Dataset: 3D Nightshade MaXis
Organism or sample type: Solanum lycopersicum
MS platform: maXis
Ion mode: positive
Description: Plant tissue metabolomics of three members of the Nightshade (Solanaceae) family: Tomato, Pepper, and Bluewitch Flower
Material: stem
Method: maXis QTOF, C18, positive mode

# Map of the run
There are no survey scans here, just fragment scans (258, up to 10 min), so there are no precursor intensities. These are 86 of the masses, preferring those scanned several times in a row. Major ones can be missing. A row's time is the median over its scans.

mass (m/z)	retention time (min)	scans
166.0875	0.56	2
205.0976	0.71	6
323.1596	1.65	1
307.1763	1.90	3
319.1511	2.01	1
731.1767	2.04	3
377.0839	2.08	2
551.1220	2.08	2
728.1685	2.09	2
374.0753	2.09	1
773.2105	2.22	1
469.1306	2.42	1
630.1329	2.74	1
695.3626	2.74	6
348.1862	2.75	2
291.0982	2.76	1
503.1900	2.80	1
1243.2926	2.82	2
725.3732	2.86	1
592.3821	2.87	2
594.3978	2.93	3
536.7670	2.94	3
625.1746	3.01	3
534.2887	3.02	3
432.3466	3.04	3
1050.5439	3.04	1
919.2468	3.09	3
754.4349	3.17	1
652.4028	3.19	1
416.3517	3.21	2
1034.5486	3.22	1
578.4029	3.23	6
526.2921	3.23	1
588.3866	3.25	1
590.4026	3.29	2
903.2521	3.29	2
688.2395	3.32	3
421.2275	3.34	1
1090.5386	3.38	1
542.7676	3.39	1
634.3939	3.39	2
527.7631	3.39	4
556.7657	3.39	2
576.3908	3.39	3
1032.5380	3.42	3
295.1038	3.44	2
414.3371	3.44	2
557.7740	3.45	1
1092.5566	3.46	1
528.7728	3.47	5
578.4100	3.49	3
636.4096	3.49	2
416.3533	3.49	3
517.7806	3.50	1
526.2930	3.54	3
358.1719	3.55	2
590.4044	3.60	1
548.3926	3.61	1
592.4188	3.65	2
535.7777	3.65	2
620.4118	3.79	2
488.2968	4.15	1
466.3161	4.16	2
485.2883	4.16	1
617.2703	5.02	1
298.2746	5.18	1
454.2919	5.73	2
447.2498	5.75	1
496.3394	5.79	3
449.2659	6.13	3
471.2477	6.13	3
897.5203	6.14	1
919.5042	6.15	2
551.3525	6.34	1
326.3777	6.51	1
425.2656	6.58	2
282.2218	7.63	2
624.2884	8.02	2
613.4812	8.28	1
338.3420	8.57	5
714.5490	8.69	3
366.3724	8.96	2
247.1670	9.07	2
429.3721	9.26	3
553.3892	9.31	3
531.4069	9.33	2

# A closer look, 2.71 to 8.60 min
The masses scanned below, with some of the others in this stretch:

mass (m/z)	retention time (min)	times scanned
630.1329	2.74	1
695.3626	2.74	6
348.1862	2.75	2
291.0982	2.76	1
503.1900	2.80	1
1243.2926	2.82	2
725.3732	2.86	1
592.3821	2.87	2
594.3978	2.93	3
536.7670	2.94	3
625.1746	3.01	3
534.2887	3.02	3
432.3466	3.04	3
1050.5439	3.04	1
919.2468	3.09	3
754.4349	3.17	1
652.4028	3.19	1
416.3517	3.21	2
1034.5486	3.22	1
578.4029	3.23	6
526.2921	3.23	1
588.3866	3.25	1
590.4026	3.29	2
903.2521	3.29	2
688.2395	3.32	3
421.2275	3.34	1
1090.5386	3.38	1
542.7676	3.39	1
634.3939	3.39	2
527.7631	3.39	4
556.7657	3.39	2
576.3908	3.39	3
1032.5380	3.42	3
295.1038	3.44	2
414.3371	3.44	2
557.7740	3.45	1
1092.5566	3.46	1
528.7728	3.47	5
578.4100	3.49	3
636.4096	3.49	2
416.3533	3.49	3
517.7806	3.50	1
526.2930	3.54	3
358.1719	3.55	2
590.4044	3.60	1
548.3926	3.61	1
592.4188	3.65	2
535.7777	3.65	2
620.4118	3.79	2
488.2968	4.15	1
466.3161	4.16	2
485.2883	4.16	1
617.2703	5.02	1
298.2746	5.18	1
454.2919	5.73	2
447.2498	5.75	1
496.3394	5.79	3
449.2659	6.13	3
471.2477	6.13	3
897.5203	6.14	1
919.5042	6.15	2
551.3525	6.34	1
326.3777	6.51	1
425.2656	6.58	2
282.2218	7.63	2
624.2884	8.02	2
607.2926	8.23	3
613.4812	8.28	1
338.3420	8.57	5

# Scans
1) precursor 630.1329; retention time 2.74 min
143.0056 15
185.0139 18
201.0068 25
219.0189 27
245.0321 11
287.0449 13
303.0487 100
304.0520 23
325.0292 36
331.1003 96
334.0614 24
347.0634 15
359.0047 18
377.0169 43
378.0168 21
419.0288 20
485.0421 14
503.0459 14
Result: Candidate ion formulas, none certain: C25H28NO18+, score 0.18.

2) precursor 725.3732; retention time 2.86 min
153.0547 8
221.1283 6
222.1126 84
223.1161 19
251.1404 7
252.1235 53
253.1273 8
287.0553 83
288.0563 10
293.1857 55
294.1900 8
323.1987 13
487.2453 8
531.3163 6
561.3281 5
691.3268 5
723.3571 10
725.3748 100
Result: Tentative composition C38H53N4O10+.
Fragment ions: 153.0547 = C8H9O3+; 221.1283 = C12H17N2O2+; 251.1404 = C13H19N2O3+; 252.1235 = C13H18NO4+; 323.1987 = C17H27N2O4+; 725.3748 = precursor

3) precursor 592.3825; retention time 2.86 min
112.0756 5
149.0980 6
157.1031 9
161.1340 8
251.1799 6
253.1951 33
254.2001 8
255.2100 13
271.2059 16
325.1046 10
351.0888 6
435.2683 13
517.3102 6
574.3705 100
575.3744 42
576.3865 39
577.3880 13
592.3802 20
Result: Tentative composition C33H54NO8+. This scan alone may not settle the call.

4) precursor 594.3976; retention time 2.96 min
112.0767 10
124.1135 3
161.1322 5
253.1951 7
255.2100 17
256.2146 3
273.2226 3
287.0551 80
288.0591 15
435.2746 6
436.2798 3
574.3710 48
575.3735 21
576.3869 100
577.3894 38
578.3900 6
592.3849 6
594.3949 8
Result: Tentative composition C33H56NO8+.

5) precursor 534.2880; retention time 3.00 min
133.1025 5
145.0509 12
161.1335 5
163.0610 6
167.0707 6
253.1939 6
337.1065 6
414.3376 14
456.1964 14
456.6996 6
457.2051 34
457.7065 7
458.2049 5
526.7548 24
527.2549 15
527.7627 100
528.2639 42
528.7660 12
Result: Small ions: 161.1335 C12H17+, 133.1025 C10H13+.

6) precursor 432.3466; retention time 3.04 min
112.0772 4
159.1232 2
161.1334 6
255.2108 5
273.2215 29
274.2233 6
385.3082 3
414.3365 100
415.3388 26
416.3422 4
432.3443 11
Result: [M+H]+ of C27H45NO3; a weak lead is CC1CNC2C(C)C3C(CC4C5CCC6CC(O)CCC6(C)C5CCC43C)OC2(O)C1 or something close to it. Class: Steroids and steroid derivatives.
Fragment ions: 161.1334 = C12H17+; 255.2108 = C19H27+; 273.2215 = C19H29O+; 414.3365 = C27H44NO2+ loss of H2O
Candidates for C27H45NO3 [M+H]+, with the chance of each: 0.35 CC1CNC2C(C)C3C(CC4C5CCC6CC(O)CCC6(C)C5CCC43C)OC2(O)C1; 0.06 CC1CNC2(CC1O)OC1CC3C4CCC5CC(O)CCC5(C)C4CCC3(C)C1C2C; 0.03 Peimine, CC1CCC2N(C1)CC1C3CC4C(CC(O)C5CC(O)CCC54C)C3CCC1C2(C)O; 0.56 none of these

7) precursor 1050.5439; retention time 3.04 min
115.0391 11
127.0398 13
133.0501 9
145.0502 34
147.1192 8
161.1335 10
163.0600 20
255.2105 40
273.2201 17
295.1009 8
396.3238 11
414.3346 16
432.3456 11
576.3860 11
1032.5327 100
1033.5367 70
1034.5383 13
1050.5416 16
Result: Composition C50H84NO22+; not identified further. Class: Steroids and steroid derivatives.
Fragment ions: 115.0391 = C5H7O3+; 127.0398 = C6H7O3+; 133.0501 = C5H9O4+; 145.0502 = C6H9O4+; 147.1192 = C11H15+; 161.1335 = C12H17+; 163.0600 = C6H11O5+; 255.2105 = C19H27+; 1033.5367 = C50H81O22+ loss of NH3

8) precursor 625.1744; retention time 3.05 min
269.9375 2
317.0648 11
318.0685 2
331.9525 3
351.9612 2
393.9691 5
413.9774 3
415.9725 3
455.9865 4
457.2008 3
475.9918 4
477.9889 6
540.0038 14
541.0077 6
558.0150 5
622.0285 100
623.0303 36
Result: Composition C28H33O16+; not identified further. Some main peaks are unassigned, so the spectrum may be mixed.

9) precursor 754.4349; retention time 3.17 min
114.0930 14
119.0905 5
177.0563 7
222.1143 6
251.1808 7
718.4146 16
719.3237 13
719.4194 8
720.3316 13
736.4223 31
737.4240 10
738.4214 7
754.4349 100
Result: Candidate ion formulas, none certain: C46H60NO8+, score 0.39. Precursor loses 2 H2O to 718.4146.

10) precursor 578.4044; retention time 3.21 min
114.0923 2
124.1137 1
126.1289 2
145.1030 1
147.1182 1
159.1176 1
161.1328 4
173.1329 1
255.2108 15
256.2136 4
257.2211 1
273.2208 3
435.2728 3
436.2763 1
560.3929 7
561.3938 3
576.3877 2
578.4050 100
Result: [M+H]+ of C33H55NO7; probably CC1CCC2(NC1)OC1CC3C4CCC5CC(OC6OC(CO)C(O)C(O)C6O)CCC5(C)C4CCC3(C)C1C2C or a near isomer. Class: Steroids and steroid derivatives.
Fragment ions: 114.0923 = C6H12NO+; 124.1137 = C8H14N+; 126.1289 = C8H16N+; 145.1030 = C11H13+; 147.1182 = C11H15+; 159.1176 = C12H15+; 161.1328 = C12H17+; 173.1329 = C13H17+; 255.2108 = C19H27+; 273.2208 = C19H29O+; 578.4050 = precursor

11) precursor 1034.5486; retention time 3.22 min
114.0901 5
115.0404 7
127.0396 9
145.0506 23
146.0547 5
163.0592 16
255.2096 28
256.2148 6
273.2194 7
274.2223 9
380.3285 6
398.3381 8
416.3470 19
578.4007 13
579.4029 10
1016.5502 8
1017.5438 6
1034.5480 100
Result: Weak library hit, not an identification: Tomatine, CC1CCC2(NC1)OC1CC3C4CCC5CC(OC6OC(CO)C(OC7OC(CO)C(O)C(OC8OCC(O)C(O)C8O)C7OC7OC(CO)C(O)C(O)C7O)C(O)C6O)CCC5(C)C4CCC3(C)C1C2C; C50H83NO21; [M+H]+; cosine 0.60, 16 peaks. Precursor loses H2O to 1016.5502.

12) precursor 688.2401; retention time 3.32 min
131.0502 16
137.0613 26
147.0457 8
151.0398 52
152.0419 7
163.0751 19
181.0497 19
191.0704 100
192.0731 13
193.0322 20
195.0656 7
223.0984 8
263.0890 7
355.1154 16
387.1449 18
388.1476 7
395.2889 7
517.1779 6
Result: Tentative composition C34H42NO12S+.
Fragment ions: 131.0502 = C9H7O+; 137.0613 = C8H9O2+; 147.0457 = C9H7O2+; 151.0398 = C8H7O3+; 163.0751 = C10H11O2+; 181.0497 = C9H9O4+; 191.0704 = C11H11O3+; 193.0322 = C10H9O2S+; 195.0656 = C10H11O4+; 223.0984 = C12H15O4+

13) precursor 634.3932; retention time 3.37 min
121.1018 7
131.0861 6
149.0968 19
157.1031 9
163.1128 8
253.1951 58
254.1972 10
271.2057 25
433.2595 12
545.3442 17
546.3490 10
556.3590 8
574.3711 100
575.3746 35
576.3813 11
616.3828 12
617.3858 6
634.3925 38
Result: Tentative composition C35H56NO9+. This scan alone may not settle the call.

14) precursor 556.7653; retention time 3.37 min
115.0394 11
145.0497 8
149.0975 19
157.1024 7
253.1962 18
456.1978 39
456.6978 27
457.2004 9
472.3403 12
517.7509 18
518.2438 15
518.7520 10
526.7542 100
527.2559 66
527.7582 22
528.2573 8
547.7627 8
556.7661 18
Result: Small ions: 157.1024 C12H13+.

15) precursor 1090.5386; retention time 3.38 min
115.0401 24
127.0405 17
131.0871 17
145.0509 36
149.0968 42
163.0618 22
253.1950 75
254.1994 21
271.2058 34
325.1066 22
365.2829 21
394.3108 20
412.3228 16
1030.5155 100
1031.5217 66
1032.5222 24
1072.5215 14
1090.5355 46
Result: Likely formula C52H83NO23 ([M+H]+, ion C52H84NO23+).
Fragment ions: 115.0401 = C5H7O3+; 127.0405 = C6H7O3+; 131.0871 = C10H11+; 145.0509 = C6H9O4+; 149.0968 = C10H13O+; 163.0618 = C6H11O5+; 253.1950 = C19H25+; 271.2058 = C19H27O+; 325.1066 = C19H17O5+; 412.3228 = C27H42NO2+; 1031.5217 = C50H79O22+ loss of C2H5NO
Candidates for C52H83NO23 [M+H]+, with the chance of each: 0.20 CC(=O)OC1CC(C)CNC12OC1CC3C4CC=C5CC(OC6OC(CO)C(OC7OC(CO)C(O)C(OC8OCC(O)C(O)C8O)C7OC7OC(CO)C(O)C(O)C7O)C(O)C6O)CCC5(C)C4CCC3(C)C1C2C (in silico); 0.80 none of these

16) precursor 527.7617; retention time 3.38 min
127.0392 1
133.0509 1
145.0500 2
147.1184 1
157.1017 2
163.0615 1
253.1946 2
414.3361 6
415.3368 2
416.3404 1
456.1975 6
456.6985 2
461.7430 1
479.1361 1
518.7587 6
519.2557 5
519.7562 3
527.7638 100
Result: Small ions: 147.1184 C11H15+.

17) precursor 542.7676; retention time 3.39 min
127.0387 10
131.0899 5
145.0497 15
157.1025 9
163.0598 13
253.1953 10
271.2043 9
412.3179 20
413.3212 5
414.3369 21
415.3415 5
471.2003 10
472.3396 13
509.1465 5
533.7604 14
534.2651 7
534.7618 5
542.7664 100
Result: Small ions: 157.1025 C12H13+.

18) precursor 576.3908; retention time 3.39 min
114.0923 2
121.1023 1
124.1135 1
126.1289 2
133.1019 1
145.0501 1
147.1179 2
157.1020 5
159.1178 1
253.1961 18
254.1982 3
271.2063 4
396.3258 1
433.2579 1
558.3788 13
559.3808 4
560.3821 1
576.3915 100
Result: [M+H]+ of C33H53NO7; a weak lead is 3beta-{O-glucopyranosyloxy}-22alphaN-spirosol-5-ene, CC1CCC2(NC1)OC1CC3C4CC=C5CC(OC6OC(CO)C(O)C(O)C6O)CCC5(C)C4CCC3(C)C1C2C or something close to it.
Fragment ions: 114.0923 = C6H12NO+; 121.1023 = C9H13+; 124.1135 = C8H14N+; 126.1289 = C8H16N+; 133.1019 = C10H13+; 145.0501 = C6H9O4+; 147.1179 = C11H15+; 157.1020 = C12H13+; 159.1178 = C12H15+; 253.1961 = C19H25+; 271.2063 = C19H27O+; 433.2579 = C25H37O6+; 558.3788 = C33H52NO6+ loss of H2O; 576.3915 = precursor

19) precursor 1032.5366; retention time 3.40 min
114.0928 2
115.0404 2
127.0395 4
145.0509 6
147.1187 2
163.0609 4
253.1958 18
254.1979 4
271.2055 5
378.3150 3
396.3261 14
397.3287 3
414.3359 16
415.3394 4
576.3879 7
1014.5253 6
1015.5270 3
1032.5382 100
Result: [M+H]+ of C50H81NO21; probably Dehydrotomatine, CC1CCC2(NC1)OC1CC3C4CC=C5CC(OC6OC(CO)C(OC7OC(CO)C(O)C(OC8OCC(O)C(O)C8O)C7OC7OC(CO)C(O)C(O)C7O)C(O)C6O)CCC5(C)C4CCC3(C)C1C2C or a near isomer. Class: Steroids and steroid derivatives.
Fragment ions: 114.0928 = C6H12NO+; 115.0404 = C5H7O3+; 127.0395 = C6H7O3+; 145.0509 = C6H9O4+; 147.1187 = C11H15+; 163.0609 = C6H11O5+; 253.1958 = C19H25+; 271.2055 = C19H27O+; 1014.5253 = C50H80NO20+ loss of H2O; 1015.5270 = C50H79O21+ loss of NH3; 1032.5382 = precursor
Candidates for C50H81NO21 [M+H]+, with the chance of each: 0.44 Dehydrotomatine, CC1CCC2(NC1)OC1CC3C4CC=C5CC(OC6OC(CO)C(OC7OC(CO)C(O)C(OC8OCC(O)C(O)C8O)C7OC7OC(CO)C(O)C(O)C7O)C(O)C6O)CCC5(C)C4CCC3(C)C1C2C; 0.56 none of these

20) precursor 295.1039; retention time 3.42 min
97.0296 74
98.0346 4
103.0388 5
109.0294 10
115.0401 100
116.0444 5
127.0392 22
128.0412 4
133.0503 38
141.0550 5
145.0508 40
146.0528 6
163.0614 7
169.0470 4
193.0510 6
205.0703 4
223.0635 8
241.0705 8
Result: Likely formula C11H18O9 ([M+H]+, ion C11H19O9+).
Fragment ions: 97.0296 = C5H5O2+; 103.0388 = C4H7O3+; 109.0294 = C6H5O2+; 115.0401 = C5H7O3+; 127.0392 = C6H7O3+; 133.0503 = C5H9O4+; 141.0550 = C7H9O3+; 145.0508 = C6H9O4+; 163.0614 = C6H11O5+; 193.0510 = C10H9O4+; 205.0703 = C8H13O6+ loss of C3H6O3; 223.0635 = C11H11O5+; 241.0705 = C11H13O6+ loss of 3 H2O
Candidates for C11H20O10 [M+H-H2O]+, with the chance of each: 0.12 Vicianose, OC1COC(OCC2OC(O)C(O)C(O)C2O)C(O)C1O; 0.88 none of these

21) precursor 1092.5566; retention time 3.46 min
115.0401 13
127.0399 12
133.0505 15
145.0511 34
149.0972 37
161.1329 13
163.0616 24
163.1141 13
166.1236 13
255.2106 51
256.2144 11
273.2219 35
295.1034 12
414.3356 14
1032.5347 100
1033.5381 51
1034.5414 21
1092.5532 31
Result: Tentative composition C52H86NO23+.
Fragment ions: 115.0401 = C5H7O3+; 127.0399 = C6H7O3+; 133.0505 = C5H9O4+; 145.0511 = C6H9O4+; 149.0972 = C10H13O+; 161.1329 = C12H17+; 163.0616 = C6H11O5+; 163.1141 = C11H15O+; 166.1236 = C10H16NO+; 255.2106 = C19H27+; 273.2219 = C19H29O+; 295.1034 = C11H19O9+; 1032.5347 = C50H82NO21+ loss of C2H4O2; 1092.5532 = precursor
Candidates for C52H85NO23 [M+H]+, with the chance of each: 0.40 CC(=O)OC1CC(C)CNC12OC1CC3C4CCC5CC(OC6OC(CO)C(OC7OC(CO)C(O)C(OC8OCC(O)C(O)C8O)C7OC7OC(CO)C(O)C(O)C7O)C(O)C6O)CCC5(C)C4CCC3(C)C1C2C; 0.60 none of these

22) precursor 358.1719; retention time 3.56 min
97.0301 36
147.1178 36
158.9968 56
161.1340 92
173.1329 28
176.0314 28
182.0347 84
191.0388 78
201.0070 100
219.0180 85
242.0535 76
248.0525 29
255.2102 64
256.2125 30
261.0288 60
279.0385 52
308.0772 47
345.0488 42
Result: Small ions: 161.1340 C12H17+, 147.1178 C11H15+, 97.0301 C5H5O2+.

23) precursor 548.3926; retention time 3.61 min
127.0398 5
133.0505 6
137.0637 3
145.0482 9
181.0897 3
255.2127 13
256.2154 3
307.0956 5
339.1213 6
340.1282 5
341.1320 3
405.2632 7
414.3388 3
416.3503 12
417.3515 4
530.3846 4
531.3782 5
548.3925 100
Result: Precursor loses H2O to 530.3846, C5H8O4 to 416.3503.

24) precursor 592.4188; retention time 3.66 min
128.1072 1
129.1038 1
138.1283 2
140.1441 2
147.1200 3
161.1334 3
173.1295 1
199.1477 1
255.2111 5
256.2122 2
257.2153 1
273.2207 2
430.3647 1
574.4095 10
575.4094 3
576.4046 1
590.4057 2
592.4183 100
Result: Precursor loses H2O to 574.4095. Small ions: 161.1334 C12H17+, 140.1441 C9H18N+.

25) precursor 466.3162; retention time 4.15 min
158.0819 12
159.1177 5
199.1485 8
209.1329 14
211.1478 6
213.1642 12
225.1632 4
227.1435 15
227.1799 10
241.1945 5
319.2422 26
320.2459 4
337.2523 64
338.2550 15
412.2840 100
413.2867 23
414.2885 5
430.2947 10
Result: Formula C26H43NO6, ion [M+H]+. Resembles glycocholic acid (CC12CCC(O)CC1CC(O)C1C2CC(O)C2(C)C(C(C)CCC(=O)NCC(=O)O)CCC12) but not peak for peak; possibly an isomer. The spectrum does not separate it from glycohyocholic acid (CC(CCC(=O)NCC(=O)O)C1CCC2C3C(O)C(O)C4CC(O)CCC4(C)C3CCC12C).
Fragment ions: 158.0819 = C7H12NO3+; 159.1177 = C12H15+; 199.1485 = C15H19+; 209.1329 = C16H17+; 211.1478 = C16H19+; 213.1642 = C16H21+; 225.1632 = C17H21+; 227.1435 = C16H19O+; 227.1799 = C17H23+; 241.1945 = C18H25+; 319.2422 = C24H31+; 337.2523 = C24H33O+; 430.2947 = C26H40NO4+ loss of 2 H2O

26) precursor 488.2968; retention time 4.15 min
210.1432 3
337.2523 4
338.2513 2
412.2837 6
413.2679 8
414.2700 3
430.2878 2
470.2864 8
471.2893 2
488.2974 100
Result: Comes out with scan 25, and together they fit one molecule, C26H43NO6, as [M+H]+ there and [M+Na]+ here. [M+Na]+ of C26H43NO6; best candidate, uncertain: glycocholic acid, CC(CCC(=O)NCC(=O)O)C1CCC2C3C(O)CC4CC(O)CCC4(C)C3CC(O)C12C. Class: Steroids and steroid derivatives.
Fragment ions: 338.2513 = C23H32NO+; 413.2679 = C24H38NaO4+ loss of C2H5NO2; 488.2974 = precursor
Candidates for C26H43NO6 [M+Na]+, with the chance of each: 0.58 glycocholic acid, CC(CCC(=O)NCC(=O)O)C1CCC2C3C(O)CC4CC(O)CCC4(C)C3CC(O)C12C; 0.04 CC(CCC(=O)NCC(=O)O)C1CCC2C3CC(O)C4CC(O)CCC4(C)C3CC(O)C12C; 0.38 none of these

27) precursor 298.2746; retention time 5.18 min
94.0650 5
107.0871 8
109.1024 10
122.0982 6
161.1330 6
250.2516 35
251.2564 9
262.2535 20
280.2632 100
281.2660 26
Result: Tentatively the lipid SPB 18:2;O2 (C18H35NO2, [M+H]+).
Fragment ions: 94.0650 = C6H8N+; 107.0871 = C8H11+; 109.1024 = C8H13+; 122.0982 = C8H12N+; 161.1330 = C12H17+; 262.2535 = C18H32N+ loss of 2 H2O; 280.2632 = C18H34NO+ loss of H2O

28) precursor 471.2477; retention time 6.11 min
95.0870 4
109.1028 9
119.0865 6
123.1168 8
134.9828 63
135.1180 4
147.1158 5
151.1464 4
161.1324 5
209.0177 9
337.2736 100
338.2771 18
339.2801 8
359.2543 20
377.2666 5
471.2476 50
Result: [M+Na]+ of C22H41O7P; a weak lead is CCCCCC=CCC=CCCCCCCCC(=O)OCC(O)COP(=O)(O)OC or something close to it.
Fragment ions: 95.0870 = C7H11+; 109.1028 = C8H13+; 119.0865 = C9H11+; 123.1168 = C9H15+; 134.9828 = CH5NaO4P+; 135.1180 = C10H15+; 377.2666 = C21H38NaO4+ loss of CH3O3P; 471.2476 = precursor

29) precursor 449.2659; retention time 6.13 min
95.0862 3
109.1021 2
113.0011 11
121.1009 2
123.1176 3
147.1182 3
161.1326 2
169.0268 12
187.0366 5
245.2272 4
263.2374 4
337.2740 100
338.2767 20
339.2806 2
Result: Appears at about the same time as scan 28, and the two masses fit one molecule, C22H41O7P, as [M+Na]+ there and [M+H]+ here. [M+H]+ of C22H41O7P; a weak lead is CCCCCC=CCC=CCCCCCCCC(=O)OCC(O)COP(=O)(O)OC or something close to it. Class: Glycerophospholipids.
Fragment ions: 113.0011 = CH6O4P+; 169.0268 = C4H10O5P+; 187.0366 = C4H12O6P+; 263.2374 = C18H31O+; 337.2740 = C21H37O3+

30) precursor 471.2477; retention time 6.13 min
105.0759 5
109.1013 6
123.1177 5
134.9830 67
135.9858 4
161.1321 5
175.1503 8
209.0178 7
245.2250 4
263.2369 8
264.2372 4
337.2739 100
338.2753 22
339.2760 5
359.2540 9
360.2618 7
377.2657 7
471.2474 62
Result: [M+Na]+ of C22H41O7P; a weak lead is CCCCCC=CCC=CCCCCCCCC(=O)OCC(O)COP(=O)(O)OC or something close to it. Class: Glycerophospholipids.
Fragment ions: 109.1013 = C8H13+; 123.1177 = C9H15+; 134.9830 = CH5NaO4P+; 175.1503 = C13H19+; 377.2657 = C21H38NaO4+ loss of CH3O3P; 471.2474 = precursor

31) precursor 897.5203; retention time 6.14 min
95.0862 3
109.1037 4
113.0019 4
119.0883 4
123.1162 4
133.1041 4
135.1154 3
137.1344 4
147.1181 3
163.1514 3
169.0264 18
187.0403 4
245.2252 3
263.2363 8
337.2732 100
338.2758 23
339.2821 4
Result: Appears at about the same time as scan 28, and together they fit one molecule, C22H41O7P, as [M+Na]+ there and [2M+H]+ here. The ion is then C44H83O14P2+.
Fragment ions: 113.0019 = CH6O4P+; 169.0264 = C4H10O5P+; 187.0403 = C11H7O3+; 263.2363 = C18H31O+; 337.2732 = C21H37O3+

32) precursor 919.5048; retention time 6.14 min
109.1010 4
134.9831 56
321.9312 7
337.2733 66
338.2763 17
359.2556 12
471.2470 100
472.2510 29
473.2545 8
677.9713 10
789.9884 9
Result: Elutes with scan 28, and the two masses fit one molecule, C22H41O7P, as [M+Na]+ there and [2M+Na]+ here. So this ion is probably C44H82NaO14P2+.

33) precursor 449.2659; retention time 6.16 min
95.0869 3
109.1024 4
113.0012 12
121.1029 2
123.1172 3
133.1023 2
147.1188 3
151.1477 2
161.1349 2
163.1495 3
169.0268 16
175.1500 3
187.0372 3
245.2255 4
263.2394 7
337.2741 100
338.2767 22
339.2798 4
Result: Appears at about the same time as scan 28, and together they fit one molecule, C22H41O7P, as [M+Na]+ there and [M+H]+ here. [M+H]+ of C22H41O7P; a weak lead is CCCCCC=CCC=CCCCCCCCC(=O)OCC(O)COP(=O)(O)OC or something close to it. Class: Glycerophospholipids.
Fragment ions: 113.0012 = CH6O4P+; 169.0268 = C4H10O5P+; 263.2394 = C18H31O+; 337.2741 = C21H37O3+

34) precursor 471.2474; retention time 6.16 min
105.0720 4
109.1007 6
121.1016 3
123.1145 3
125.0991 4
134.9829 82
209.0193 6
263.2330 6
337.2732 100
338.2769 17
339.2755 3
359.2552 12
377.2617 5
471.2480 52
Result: [M+Na]+ of C22H41O7P; a weak lead is CCCCCC=CCC=CCCCCCCCC(=O)OCC(O)COP(=O)(O)OC or something close to it. Class: Glycerophospholipids.
Fragment ions: 134.9829 = CH5NaO4P+; 209.0193 = C4H11NaO6P+; 359.2552 = C21H36NaO3+; 471.2480 = precursor

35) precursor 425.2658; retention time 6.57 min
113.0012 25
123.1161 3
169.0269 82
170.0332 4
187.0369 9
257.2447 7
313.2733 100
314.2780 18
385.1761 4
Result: [M+H]+ of C20H41O7P; a weak lead is CCCCCCCCCCCCCCCC(=O)OCC(O)COP(=O)(O)OC or something close to it. Class: Glycerophospholipids.
Fragment ions: 113.0012 = CH6O4P+; 169.0269 = C4H10O5P+; 187.0369 = C4H12O6P+; 313.2733 = C19H37O3+

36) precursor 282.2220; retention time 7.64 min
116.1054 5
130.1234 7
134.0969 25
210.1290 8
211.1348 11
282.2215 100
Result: Likely formula C20H27N ([M+H]+, ion C20H28N+).
Fragment ions: 134.0969 = C9H12N+; 210.1290 = C15H16N+ loss of C5H12; 282.2215 = precursor
Candidates for C20H27N [M+H]+, with the chance of each: 0.10 N-phenyl-4-(2,4,4-trimethylpentan-2-yl)aniline, CC(C)(C)CC(C)(C)c1ccc(Nc2ccccc2)cc1; 0.03 N-butan-2-yl-2,4,6-trimethyl-N-(4-methylphenyl)aniline, CCC(C)N(c1ccc(C)cc1)c1c(C)cc(C)cc1C; 0.87 none of these

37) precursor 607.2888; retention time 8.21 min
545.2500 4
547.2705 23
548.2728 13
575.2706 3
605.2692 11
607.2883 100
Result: Tentative composition C33H44NaO9+.
Fragment ions: 545.2500 = C31H38NaO7+ loss of C2H6O2; 547.2705 = C31H40NaO7+ loss of C2H4O2; 575.2706 = C32H40NaO8+ loss of CH4O; 607.2883 = precursor
Candidates for C33H44O9 [M+Na]+, with the chance of each: 0.22 CC(=O)OC1CC2(C)C(CCC3C4(C)C=CC(=O)C(C)C4C(OC(C)=O)C(=O)C32C)C1=C1CCC(C(C)(C)O)OC1=O; 0.78 none of these

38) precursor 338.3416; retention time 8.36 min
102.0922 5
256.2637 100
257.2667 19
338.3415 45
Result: [M+H]+ of C22H43NO; probably N-cyclohexylhexadecanamide, CCCCCCCCCCCCCCCC(=O)NC1CCCCC1 or a near isomer.
Fragment ions: 102.0922 = C5H12NO+; 256.2637 = C16H34NO+ loss of C6H10; 338.3415 = precursor

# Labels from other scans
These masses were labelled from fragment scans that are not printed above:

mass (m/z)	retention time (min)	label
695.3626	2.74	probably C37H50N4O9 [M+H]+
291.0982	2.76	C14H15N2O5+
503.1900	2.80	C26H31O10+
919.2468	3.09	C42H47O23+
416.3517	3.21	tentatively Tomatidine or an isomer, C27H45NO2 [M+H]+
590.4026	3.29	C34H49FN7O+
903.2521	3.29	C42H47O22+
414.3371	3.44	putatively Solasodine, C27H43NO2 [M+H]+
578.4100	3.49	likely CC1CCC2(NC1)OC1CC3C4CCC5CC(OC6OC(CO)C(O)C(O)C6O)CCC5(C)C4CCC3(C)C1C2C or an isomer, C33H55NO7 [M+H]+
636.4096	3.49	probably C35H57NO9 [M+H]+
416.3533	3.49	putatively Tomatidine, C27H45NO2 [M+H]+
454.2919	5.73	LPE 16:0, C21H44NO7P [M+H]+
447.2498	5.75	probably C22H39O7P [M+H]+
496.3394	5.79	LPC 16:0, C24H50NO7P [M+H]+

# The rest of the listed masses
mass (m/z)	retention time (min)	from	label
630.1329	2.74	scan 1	not assigned
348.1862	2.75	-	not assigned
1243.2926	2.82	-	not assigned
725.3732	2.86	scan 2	tentatively C38H53N4O10+
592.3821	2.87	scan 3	tentatively C33H54NO8+
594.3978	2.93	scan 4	tentatively C33H56NO8+
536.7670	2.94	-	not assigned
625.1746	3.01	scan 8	probably C28H33O16+ (the spectrum may be mixed)
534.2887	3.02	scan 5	not assigned
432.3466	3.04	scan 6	tentatively CC1CNC2C(C)C3C(CC4C5CCC6CC(O)CCC6(C)C5CCC43C)OC2(O)C1 or an isomer, C27H45NO3 [M+H]+
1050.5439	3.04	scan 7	C50H84NO22+
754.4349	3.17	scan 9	not assigned
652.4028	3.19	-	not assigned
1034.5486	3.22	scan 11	not assigned
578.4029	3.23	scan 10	likely CC1CCC2(NC1)OC1CC3C4CCC5CC(OC6OC(CO)C(O)C(O)C6O)CCC5(C)C4CCC3(C)C1C2C or an isomer, C33H55NO7 [M+H]+
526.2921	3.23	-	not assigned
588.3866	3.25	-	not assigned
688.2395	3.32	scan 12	tentatively C34H42NO12S+
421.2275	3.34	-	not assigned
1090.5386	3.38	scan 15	probably C52H83NO23 [M+H]+
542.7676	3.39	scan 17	not assigned
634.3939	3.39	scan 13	tentatively C35H56NO9+
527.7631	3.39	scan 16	not assigned
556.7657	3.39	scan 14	not assigned
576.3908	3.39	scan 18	tentatively 3beta-{O-glucopyranosyloxy}-22alphaN-spirosol-5-ene or an isomer, C33H53NO7 [M+H]+
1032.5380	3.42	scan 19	likely Dehydrotomatine or an isomer, C50H81NO21 [M+H]+
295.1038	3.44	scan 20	probably C11H18O9 [M+H]+
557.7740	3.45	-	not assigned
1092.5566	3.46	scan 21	tentatively C52H86NO23+
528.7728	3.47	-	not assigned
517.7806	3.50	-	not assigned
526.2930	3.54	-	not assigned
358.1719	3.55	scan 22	not assigned
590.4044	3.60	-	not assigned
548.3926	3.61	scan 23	not assigned
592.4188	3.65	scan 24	not assigned
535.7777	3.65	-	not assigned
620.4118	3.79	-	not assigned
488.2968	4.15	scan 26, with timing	probably [M+Na]+ of the molecule that gives 466.3161 (tentatively glycocholic acid or an isomer)
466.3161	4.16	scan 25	tentatively glycocholic acid or an isomer, C26H43NO6 [M+H]+
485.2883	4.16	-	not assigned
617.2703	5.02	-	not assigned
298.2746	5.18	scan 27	tentatively SPB 18:2;O2, C18H35NO2 [M+H]+
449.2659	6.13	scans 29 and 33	tentatively CCCCCC=CCC=CCCCCCCCC(=O)OCC(O)COP(=O)(O)OC or an isomer, C22H41O7P [M+H]+
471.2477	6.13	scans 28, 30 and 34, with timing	probably [M+Na]+ of the molecule that gives 449.2659 (tentatively CCCCCC=CCC=CCCCCCCCC(=O)OCC(O)COP(=O)(O)OC or an isomer)
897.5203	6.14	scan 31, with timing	probably [2M+H]+ of the molecule that gives 449.2659 (tentatively CCCCCC=CCC=CCCCCCCCC(=O)OCC(O)COP(=O)(O)OC or an isomer)
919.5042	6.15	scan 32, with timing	probably [2M+Na]+ of the molecule that gives 449.2659 (tentatively CCCCCC=CCC=CCCCCCCCC(=O)OCC(O)COP(=O)(O)OC or an isomer)
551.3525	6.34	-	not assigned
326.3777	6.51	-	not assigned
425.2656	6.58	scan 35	tentatively CCCCCCCCCCCCCCCC(=O)OCC(O)COP(=O)(O)OC or an isomer, C20H41O7P [M+H]+
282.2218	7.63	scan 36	probably C20H27N [M+H]+
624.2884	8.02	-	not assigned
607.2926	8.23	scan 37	tentatively C33H44NaO9+
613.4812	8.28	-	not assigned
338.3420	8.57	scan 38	likely N-cyclohexylhexadecanamide or an isomer, C22H43NO [M+H]+, usually a lab contaminant

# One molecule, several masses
- At 4.16 min, 2 masses probably come from one molecule, tentatively glycocholic acid or an isomer (C26H43NO6): 466.3161 [M+H]+ and 488.2968 [M+Na]+.
- At 6.13 min, 4 masses probably come from one molecule, tentatively CCCCCC=CCC=CCCCCCCCC(=O)OCC(O)COP(=O)(O)OC or an isomer (C22H41O7P): 449.2659 [M+H]+, 471.2477 [M+Na]+, 897.5203 [2M+H]+ and 919.5042 [2M+Na]+.